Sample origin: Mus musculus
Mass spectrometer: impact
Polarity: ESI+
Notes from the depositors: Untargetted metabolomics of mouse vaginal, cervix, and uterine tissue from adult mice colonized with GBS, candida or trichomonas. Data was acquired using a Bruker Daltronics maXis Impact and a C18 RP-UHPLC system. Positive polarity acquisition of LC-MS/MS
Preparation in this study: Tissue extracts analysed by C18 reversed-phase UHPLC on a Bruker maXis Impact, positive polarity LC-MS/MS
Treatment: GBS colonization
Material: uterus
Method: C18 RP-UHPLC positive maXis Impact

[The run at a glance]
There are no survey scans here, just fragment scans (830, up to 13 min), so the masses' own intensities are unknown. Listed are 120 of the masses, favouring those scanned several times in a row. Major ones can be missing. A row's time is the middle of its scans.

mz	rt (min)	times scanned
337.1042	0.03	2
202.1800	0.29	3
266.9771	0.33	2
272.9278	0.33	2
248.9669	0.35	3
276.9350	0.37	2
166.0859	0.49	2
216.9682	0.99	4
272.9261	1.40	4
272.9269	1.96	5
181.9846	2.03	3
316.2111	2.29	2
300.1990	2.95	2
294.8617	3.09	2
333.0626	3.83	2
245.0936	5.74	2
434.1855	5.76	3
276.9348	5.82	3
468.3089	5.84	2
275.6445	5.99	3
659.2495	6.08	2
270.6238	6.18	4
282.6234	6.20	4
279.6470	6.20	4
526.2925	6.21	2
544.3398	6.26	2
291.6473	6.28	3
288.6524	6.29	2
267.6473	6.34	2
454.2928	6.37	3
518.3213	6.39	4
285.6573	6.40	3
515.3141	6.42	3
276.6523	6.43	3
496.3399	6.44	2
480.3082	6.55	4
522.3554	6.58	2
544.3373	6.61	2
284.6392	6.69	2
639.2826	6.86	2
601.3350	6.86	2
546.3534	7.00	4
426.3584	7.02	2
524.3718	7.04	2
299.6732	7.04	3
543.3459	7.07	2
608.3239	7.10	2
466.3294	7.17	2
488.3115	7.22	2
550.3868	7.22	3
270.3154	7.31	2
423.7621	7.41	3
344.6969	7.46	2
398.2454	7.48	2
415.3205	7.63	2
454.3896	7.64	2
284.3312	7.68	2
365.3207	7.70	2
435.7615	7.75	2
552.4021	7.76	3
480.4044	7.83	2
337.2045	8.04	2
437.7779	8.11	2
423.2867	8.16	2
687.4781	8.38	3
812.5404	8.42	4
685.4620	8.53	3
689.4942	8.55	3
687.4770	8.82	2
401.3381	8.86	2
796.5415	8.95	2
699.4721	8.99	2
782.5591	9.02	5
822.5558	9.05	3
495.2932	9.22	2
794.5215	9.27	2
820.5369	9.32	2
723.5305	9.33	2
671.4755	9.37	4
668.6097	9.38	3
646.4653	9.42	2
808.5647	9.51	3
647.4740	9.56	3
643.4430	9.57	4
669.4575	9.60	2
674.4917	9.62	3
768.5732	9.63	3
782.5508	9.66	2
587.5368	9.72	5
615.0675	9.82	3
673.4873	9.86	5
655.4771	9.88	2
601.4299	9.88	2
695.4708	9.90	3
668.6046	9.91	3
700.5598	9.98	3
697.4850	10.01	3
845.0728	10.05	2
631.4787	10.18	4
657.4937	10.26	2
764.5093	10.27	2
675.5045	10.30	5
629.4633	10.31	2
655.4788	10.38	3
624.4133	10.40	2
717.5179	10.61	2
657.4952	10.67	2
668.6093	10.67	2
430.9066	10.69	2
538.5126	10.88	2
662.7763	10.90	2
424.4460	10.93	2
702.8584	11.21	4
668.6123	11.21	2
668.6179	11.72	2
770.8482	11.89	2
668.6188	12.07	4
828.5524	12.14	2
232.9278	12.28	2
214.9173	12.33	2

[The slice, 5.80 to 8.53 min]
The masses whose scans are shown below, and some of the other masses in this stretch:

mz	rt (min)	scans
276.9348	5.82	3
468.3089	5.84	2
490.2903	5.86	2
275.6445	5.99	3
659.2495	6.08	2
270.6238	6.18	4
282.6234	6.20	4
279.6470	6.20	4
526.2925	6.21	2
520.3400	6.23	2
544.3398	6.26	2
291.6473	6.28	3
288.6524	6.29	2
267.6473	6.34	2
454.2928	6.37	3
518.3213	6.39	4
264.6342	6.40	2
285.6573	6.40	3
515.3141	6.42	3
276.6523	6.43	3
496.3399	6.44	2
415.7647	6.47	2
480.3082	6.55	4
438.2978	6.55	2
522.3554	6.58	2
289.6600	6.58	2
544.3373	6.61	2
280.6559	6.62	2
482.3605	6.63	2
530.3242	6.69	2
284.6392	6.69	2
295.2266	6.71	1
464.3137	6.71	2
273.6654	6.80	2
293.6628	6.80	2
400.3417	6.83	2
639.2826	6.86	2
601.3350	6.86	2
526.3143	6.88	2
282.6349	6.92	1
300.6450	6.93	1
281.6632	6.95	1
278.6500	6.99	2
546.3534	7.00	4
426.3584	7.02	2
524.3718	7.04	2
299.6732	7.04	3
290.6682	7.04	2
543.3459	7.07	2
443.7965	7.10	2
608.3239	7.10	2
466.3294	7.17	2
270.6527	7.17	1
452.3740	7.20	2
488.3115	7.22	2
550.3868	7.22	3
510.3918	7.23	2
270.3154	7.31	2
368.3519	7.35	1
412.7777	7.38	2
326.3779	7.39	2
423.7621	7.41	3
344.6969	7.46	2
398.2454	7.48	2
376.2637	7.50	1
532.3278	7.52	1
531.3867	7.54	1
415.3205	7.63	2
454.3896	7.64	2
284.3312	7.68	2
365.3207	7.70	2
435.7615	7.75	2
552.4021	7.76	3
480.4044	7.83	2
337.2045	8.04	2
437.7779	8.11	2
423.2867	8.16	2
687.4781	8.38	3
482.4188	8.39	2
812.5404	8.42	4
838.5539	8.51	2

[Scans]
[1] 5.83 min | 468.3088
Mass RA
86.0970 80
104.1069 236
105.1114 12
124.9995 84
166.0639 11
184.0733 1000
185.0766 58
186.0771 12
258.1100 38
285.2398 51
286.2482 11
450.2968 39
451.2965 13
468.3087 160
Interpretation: Level 3: LPC 14:0 | C22H46NO7P | [M+H]+. The spectrum gives chain length, not branching or attachment site.
Annotated peaks: 86.0970 = C5H12N+; 104.1069 = C5H14NO+; 124.9995 = C2H6O4P+; 184.0733 = C5H15NO4P+; 468.3087 = precursor

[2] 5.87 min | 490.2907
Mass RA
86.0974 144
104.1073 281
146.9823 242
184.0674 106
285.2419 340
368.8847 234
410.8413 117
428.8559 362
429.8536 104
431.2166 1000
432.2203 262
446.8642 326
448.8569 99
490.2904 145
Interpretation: Elutes with scan 1, and together they fit one molecule, C22H46NO7P, as [M+H]+ there and [M+Na]+ here. A weak lead: LPC 14:0, C22H46NO7P, [M+Na]+. A better scan would help confirm this. (p = 0.55).
Annotated peaks: 86.0974 = C5H12N+; 104.1073 = C5H14NO+; 146.9823 = C2H5NaO4P+; 285.2419 = C17H33O3+; 431.2166 = C19H37NaO7P+ loss of C3H9N; 490.2904 = precursor

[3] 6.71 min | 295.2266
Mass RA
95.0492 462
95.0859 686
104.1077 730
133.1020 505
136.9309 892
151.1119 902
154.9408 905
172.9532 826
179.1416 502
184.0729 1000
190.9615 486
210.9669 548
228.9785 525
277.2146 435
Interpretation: Unassigned.

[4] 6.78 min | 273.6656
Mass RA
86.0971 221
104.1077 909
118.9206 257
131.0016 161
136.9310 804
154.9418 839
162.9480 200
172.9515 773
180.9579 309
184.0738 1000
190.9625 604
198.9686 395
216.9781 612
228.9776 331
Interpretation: Likely inorganic or metal-containing ion. (p = 0.80)

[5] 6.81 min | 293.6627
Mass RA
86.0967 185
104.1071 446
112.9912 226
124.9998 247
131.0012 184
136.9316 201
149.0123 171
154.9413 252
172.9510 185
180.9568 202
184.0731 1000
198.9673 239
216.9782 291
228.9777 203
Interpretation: Not annotated.

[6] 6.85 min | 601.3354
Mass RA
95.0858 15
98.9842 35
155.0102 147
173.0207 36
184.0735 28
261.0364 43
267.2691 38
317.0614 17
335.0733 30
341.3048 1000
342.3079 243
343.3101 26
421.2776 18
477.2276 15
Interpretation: Probably LPI 18:0, C27H53O12P, as [M+H]+. (p = 0.78).
Annotated peaks: 155.0102 = C3H8O5P+; 261.0364 = C6H14O9P+; 341.3048 = C21H41O3+

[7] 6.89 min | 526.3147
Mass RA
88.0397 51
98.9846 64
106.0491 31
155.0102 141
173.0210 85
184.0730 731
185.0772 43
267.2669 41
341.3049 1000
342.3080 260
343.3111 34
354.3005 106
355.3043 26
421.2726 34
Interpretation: A weak lead: LPS 18:0, C24H48NO9P, [M+H]+. (p = 0.57).
Annotated peaks: 88.0397 = C3H6NO2+; 98.9846 = H4O4P+; 155.0102 = C3H8O5P+; 173.0210 = C3H10O6P+; 184.0730 = C5H15NO4P+; 341.3049 = C21H41O3+ loss of C3H8NO6P; 354.3005 = C21H40NO3+ loss of C3H9O6P

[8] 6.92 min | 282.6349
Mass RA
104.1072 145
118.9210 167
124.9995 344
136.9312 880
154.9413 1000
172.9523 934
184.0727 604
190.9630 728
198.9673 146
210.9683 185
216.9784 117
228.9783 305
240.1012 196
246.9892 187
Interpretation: Likely inorganic or metal-containing ion. (p = 0.80)

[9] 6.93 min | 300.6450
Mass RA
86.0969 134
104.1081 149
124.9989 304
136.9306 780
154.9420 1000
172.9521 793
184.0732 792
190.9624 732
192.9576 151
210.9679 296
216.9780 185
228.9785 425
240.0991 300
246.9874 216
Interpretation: Likely inorganic or metal-containing ion. (p = 0.80)

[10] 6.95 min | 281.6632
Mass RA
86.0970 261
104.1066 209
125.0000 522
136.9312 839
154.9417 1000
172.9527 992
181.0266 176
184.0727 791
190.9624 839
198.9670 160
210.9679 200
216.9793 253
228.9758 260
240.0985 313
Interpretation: Likely inorganic or metal-containing ion. (p = 0.80)

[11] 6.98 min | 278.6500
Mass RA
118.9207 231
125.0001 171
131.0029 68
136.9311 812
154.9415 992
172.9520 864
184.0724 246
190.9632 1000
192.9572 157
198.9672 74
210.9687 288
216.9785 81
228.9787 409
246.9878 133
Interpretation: Likely inorganic or metal-containing ion. (p = 0.80)

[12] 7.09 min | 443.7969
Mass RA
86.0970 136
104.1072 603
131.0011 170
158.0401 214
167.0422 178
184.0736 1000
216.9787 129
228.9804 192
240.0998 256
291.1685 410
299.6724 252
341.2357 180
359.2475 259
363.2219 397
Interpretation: Not annotated.

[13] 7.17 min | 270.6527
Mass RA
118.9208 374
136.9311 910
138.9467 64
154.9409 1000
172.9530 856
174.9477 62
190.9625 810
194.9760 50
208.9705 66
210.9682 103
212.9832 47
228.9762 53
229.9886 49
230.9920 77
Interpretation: Likely inorganic or metal-containing ion. (p = 0.65)

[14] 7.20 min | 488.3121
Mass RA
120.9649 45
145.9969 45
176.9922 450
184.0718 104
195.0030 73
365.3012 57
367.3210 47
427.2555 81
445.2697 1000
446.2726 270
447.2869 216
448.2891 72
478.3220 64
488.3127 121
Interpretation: A weak lead: LPE O-18:1, C23H48NO6P, [M+Na]+. (p = 0.66).
Annotated peaks: 145.9969 = C2H6NNaO3P+; 176.9922 = C3H7NaO5P+; 195.0030 = C3H9NaO6P+; 445.2697 = C21H43NaO6P+ loss of C2H5N; 447.2869 = C23H44O6P+; 488.3127 = precursor

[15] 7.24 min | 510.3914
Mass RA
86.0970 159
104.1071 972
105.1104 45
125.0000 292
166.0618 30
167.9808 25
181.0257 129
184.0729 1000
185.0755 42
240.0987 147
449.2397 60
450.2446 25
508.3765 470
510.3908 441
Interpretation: Likely formula C26H56NO6P ([M+H]+, ion C26H57NO6P+). (p = 0.98).
Annotated peaks: 86.0970 = C5H12N+; 104.1071 = C5H14NO+; 125.0000 = C2H6O4P+; 181.0257 = C5H10O5P+; 184.0729 = C5H15NO4P+; 510.3908 = precursor

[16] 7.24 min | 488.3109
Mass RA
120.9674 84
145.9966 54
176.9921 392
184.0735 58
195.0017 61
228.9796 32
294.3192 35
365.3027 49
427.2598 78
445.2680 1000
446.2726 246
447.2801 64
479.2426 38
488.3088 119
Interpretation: A weak lead: LPE O-18:1, C23H48NO6P, [M+Na]+. A better scan would help confirm this. (p = 0.59).
Annotated peaks: 176.9921 = C3H7NaO5P+; 365.3027 = C21H42NaO3+ loss of C2H6NO3P; 427.2598 = C21H41NaO5P+ loss of C2H7NO; 445.2680 = C21H43NaO6P+ loss of C2H5N; 488.3088 = precursor

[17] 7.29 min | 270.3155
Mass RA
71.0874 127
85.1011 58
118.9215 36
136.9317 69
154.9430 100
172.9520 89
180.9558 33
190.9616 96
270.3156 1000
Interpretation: Ion formula C18H40N+; adduct and structure open.

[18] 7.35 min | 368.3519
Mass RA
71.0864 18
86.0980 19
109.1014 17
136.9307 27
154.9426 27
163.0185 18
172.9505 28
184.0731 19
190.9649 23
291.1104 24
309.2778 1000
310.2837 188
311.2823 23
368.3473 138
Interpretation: Likely formula C23H46NO2 ([M]+, ion C23H46NO2+).

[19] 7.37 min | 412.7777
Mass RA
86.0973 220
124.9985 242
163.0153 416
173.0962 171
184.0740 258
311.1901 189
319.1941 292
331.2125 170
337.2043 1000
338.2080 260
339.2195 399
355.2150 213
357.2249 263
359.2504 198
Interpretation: Not annotated.

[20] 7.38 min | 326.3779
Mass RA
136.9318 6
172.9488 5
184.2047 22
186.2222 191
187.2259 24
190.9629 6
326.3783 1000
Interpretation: [M]+ of C22H48N; a weak lead is Didecyl-dimethylammonium, CCCCCCCCCC[N+](C)(C)CCCCCCCCCC or something close to it. A better scan would help confirm this. (p = 0.61).
Annotated peaks: 186.2222 = C12H28N+ loss of C10H20; 326.3783 = precursor

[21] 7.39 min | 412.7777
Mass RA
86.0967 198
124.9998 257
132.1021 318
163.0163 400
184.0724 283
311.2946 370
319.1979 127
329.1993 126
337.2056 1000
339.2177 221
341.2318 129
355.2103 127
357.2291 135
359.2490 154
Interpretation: No confident match or formula.

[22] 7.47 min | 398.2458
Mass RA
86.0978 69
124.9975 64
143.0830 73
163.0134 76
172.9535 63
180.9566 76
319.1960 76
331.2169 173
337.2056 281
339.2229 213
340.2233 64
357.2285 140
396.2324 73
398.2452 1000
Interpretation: Ion formula C26H33NNaO+; adduct and structure open. This ion alone may not settle the call.

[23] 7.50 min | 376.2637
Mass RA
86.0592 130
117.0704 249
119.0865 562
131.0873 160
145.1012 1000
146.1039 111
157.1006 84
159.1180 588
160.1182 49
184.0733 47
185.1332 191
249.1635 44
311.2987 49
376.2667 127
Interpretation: Ion formula C26H34NO+; adduct and structure open. A better scan would help confirm this. (p = 0.96).
Annotated peaks: 86.0592 = C4H8NO+; 117.0704 = C9H9+; 119.0865 = C9H11+; 145.1012 = C11H13+; 157.1006 = C12H13+; 185.1332 = C14H17+ loss of C12H17NO; 249.1635 = C19H21+ loss of C7H13NO; 376.2667 = precursor

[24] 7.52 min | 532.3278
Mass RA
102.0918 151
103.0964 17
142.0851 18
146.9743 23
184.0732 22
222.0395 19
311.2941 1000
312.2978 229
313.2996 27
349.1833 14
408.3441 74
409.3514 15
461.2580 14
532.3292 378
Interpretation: Formula candidates: C25H51NNaO7S+ 0.13.

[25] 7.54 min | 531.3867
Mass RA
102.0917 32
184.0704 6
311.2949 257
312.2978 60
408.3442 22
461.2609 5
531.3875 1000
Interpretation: Likely formula C27H56O8 ([M+Na]+, ion C27H56NaO8+). This ion alone may not settle the call. (p = 0.71).
Annotated peaks: 311.2949 = C20H39O2+; 531.3875 = precursor

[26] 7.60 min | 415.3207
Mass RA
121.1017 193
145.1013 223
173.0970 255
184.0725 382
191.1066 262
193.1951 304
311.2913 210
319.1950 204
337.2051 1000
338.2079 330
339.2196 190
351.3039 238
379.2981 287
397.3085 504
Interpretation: Losses from the precursor: CH2O2 + H2O to 351.3039.

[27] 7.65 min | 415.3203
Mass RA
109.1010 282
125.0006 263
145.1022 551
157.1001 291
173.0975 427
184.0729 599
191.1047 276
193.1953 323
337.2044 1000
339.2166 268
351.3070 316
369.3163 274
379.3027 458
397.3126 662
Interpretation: Losses from the precursor: CH2O2 to 369.3163.

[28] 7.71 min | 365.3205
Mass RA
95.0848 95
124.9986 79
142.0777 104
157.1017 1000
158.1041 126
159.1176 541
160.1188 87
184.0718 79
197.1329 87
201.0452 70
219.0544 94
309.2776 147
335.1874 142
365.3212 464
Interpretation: Best ion formula, uncertain: C27H41+. The call may need more than this one scan. (p = 0.65).
Annotated peaks: 95.0848 = C7H11+; 142.0777 = C11H10+•; 157.1017 = C12H13+; 159.1176 = C12H15+; 197.1329 = C15H17+ loss of C12H24; 365.3212 = precursor

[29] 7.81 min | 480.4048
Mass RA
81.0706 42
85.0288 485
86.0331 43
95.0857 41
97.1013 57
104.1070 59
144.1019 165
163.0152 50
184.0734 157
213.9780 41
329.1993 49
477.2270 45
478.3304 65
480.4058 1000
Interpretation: Not annotated.

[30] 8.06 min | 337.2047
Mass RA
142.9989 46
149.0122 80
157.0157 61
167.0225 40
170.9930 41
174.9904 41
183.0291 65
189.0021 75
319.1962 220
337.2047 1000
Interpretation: Best ion formula, uncertain: C19H30ClN2O+. A better scan would help confirm this.

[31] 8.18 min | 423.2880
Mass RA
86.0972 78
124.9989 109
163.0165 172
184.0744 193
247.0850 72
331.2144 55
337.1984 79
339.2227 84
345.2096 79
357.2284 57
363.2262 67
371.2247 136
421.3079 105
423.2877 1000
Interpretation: No confident match or formula.

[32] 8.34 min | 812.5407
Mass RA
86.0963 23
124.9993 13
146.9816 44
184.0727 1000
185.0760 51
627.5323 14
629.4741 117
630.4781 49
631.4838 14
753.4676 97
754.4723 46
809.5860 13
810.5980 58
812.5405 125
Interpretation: Best ion formula, uncertain: C44H79NO10P+. A better scan would help confirm this. (p = 0.81).
Annotated peaks: 184.0727 = C5H15NO4P+; 629.4741 = C32H70O9P+ loss of C12H9NO; 812.5405 = precursor

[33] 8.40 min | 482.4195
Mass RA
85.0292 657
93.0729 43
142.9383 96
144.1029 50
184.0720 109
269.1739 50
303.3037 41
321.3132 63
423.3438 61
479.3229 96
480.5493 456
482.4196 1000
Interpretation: Best ion formula, uncertain: C29H56NO4+. A better scan would help confirm this.

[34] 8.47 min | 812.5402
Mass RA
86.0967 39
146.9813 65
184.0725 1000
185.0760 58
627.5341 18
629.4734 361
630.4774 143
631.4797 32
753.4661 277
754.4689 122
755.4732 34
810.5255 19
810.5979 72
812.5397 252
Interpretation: Best ion formula, uncertain: C42H80NNaO10P+. (p = 0.62).
Annotated peaks: 146.9813 = C2H5NaO4P+; 753.4661 = C39H71NaO10P+ loss of C3H9N; 812.5397 = precursor

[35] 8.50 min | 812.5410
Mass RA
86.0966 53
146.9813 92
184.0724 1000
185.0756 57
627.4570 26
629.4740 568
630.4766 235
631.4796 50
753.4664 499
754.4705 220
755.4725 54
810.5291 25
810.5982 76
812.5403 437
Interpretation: Best ion formula, uncertain: C42H80NNaO10P+. (p = 0.62).
Annotated peaks: 86.0966 = C5H12N+; 146.9813 = C2H5NaO4P+; 753.4664 = C39H71NaO10P+ loss of C3H9N; 812.5403 = precursor

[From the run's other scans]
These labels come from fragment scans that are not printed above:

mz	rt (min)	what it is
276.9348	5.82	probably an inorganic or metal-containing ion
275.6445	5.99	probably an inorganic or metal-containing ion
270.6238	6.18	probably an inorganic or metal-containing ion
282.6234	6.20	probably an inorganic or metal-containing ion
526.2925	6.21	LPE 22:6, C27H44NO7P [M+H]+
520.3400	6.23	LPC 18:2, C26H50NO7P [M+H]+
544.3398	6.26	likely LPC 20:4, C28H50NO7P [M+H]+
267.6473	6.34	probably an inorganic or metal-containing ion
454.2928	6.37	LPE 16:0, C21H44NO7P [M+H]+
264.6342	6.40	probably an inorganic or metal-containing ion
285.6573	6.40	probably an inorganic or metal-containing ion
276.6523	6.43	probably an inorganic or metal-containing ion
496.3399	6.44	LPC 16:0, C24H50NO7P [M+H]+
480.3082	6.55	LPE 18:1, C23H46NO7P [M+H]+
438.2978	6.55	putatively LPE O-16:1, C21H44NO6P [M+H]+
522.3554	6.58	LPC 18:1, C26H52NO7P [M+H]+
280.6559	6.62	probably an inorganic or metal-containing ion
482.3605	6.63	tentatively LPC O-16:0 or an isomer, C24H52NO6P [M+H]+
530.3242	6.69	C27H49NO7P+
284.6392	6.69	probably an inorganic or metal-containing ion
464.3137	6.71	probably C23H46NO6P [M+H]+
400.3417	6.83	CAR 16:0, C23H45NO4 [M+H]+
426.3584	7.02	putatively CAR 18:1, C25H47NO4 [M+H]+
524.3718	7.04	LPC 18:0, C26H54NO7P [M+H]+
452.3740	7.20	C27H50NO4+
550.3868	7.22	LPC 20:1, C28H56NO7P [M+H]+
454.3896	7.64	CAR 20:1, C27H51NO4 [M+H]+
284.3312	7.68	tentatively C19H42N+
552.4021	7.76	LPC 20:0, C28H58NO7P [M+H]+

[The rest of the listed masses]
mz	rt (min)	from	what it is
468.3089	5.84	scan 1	LPC 14:0, C22H46NO7P [M+H]+
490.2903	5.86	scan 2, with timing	probably [M+Na]+ of the molecule that gives 468.3089 (LPC 14:0)
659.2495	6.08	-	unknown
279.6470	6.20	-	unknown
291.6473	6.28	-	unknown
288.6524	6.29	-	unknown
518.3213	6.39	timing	probably [M+Na]+ of the molecule that gives 496.3399 (LPC 16:0)
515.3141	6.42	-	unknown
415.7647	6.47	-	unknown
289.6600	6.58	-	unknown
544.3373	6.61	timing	probably [M+Na]+ of the molecule that gives 522.3554 (LPC 18:1)
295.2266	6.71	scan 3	unknown
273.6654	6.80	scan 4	probably an inorganic or metal-containing ion
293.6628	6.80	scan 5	unknown
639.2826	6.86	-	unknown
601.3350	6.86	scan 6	likely LPI 18:0, C27H53O12P [M+H]+
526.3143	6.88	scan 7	tentatively LPS 18:0, C24H48NO9P [M+H]+
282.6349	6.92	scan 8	probably an inorganic or metal-containing ion
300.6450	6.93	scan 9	probably an inorganic or metal-containing ion
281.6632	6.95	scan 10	probably an inorganic or metal-containing ion
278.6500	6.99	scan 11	probably an inorganic or metal-containing ion
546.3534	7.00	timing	probably [M+Na]+ of the molecule that gives 524.3718 (LPC 18:0)
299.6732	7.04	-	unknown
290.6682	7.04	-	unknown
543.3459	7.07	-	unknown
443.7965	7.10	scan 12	unknown
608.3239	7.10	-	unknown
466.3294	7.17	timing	probably [M+H]+ of the molecule that gives 488.3115 (tentatively LPE O-18:1)
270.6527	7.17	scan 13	probably an inorganic or metal-containing ion
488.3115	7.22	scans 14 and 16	tentatively LPE O-18:1, C23H48NO6P [M+Na]+
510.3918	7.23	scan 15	probably C26H56NO6P [M+H]+
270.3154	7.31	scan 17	probably C18H40N+
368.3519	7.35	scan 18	probably C23H46NO2 [M]+
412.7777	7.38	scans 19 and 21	unknown
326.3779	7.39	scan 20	tentatively Didecyl-dimethylammonium or an isomer, C22H48N [M]+, usually a lab contaminant
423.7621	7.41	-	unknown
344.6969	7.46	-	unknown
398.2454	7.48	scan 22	probably C26H33NNaO+
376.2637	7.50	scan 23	probably C26H34NO+
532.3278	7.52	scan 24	unknown
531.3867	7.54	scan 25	probably C27H56O8 [M+Na]+
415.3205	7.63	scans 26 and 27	unknown
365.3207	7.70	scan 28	tentatively C27H41+
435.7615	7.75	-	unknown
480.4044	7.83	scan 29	unknown
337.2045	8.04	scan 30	tentatively C19H30ClN2O+
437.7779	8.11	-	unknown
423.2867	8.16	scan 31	unknown
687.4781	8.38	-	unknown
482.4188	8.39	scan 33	tentatively C29H56NO4+
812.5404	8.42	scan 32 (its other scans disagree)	tentatively C44H79NO10P+
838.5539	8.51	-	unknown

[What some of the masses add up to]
- At 5.84 min, 2 masses probably come from one molecule, LPC 14:0 (C22H46NO7P): 468.3089 [M+H]+ and 490.2903 [M+Na]+.
- At 6.44 min, 2 masses probably come from one molecule, LPC 16:0 (C24H50NO7P): 496.3399 [M+H]+ and 518.3213 [M+Na]+.
- At 6.58 min, 2 masses probably come from one molecule, LPC 18:1 (C26H52NO7P): 522.3554 [M+H]+ and 544.3373 [M+Na]+.
- At 7.04 min, 2 masses probably come from one molecule, LPC 18:0 (C26H54NO7P): 524.3718 [M+H]+ and 546.3534 [M+Na]+.
- At 7.22 min, 2 masses probably come from one molecule, tentatively LPE O-18:1 (C23H48NO6P): 488.3115 [M+Na]+ and 466.3294 [M+H]+.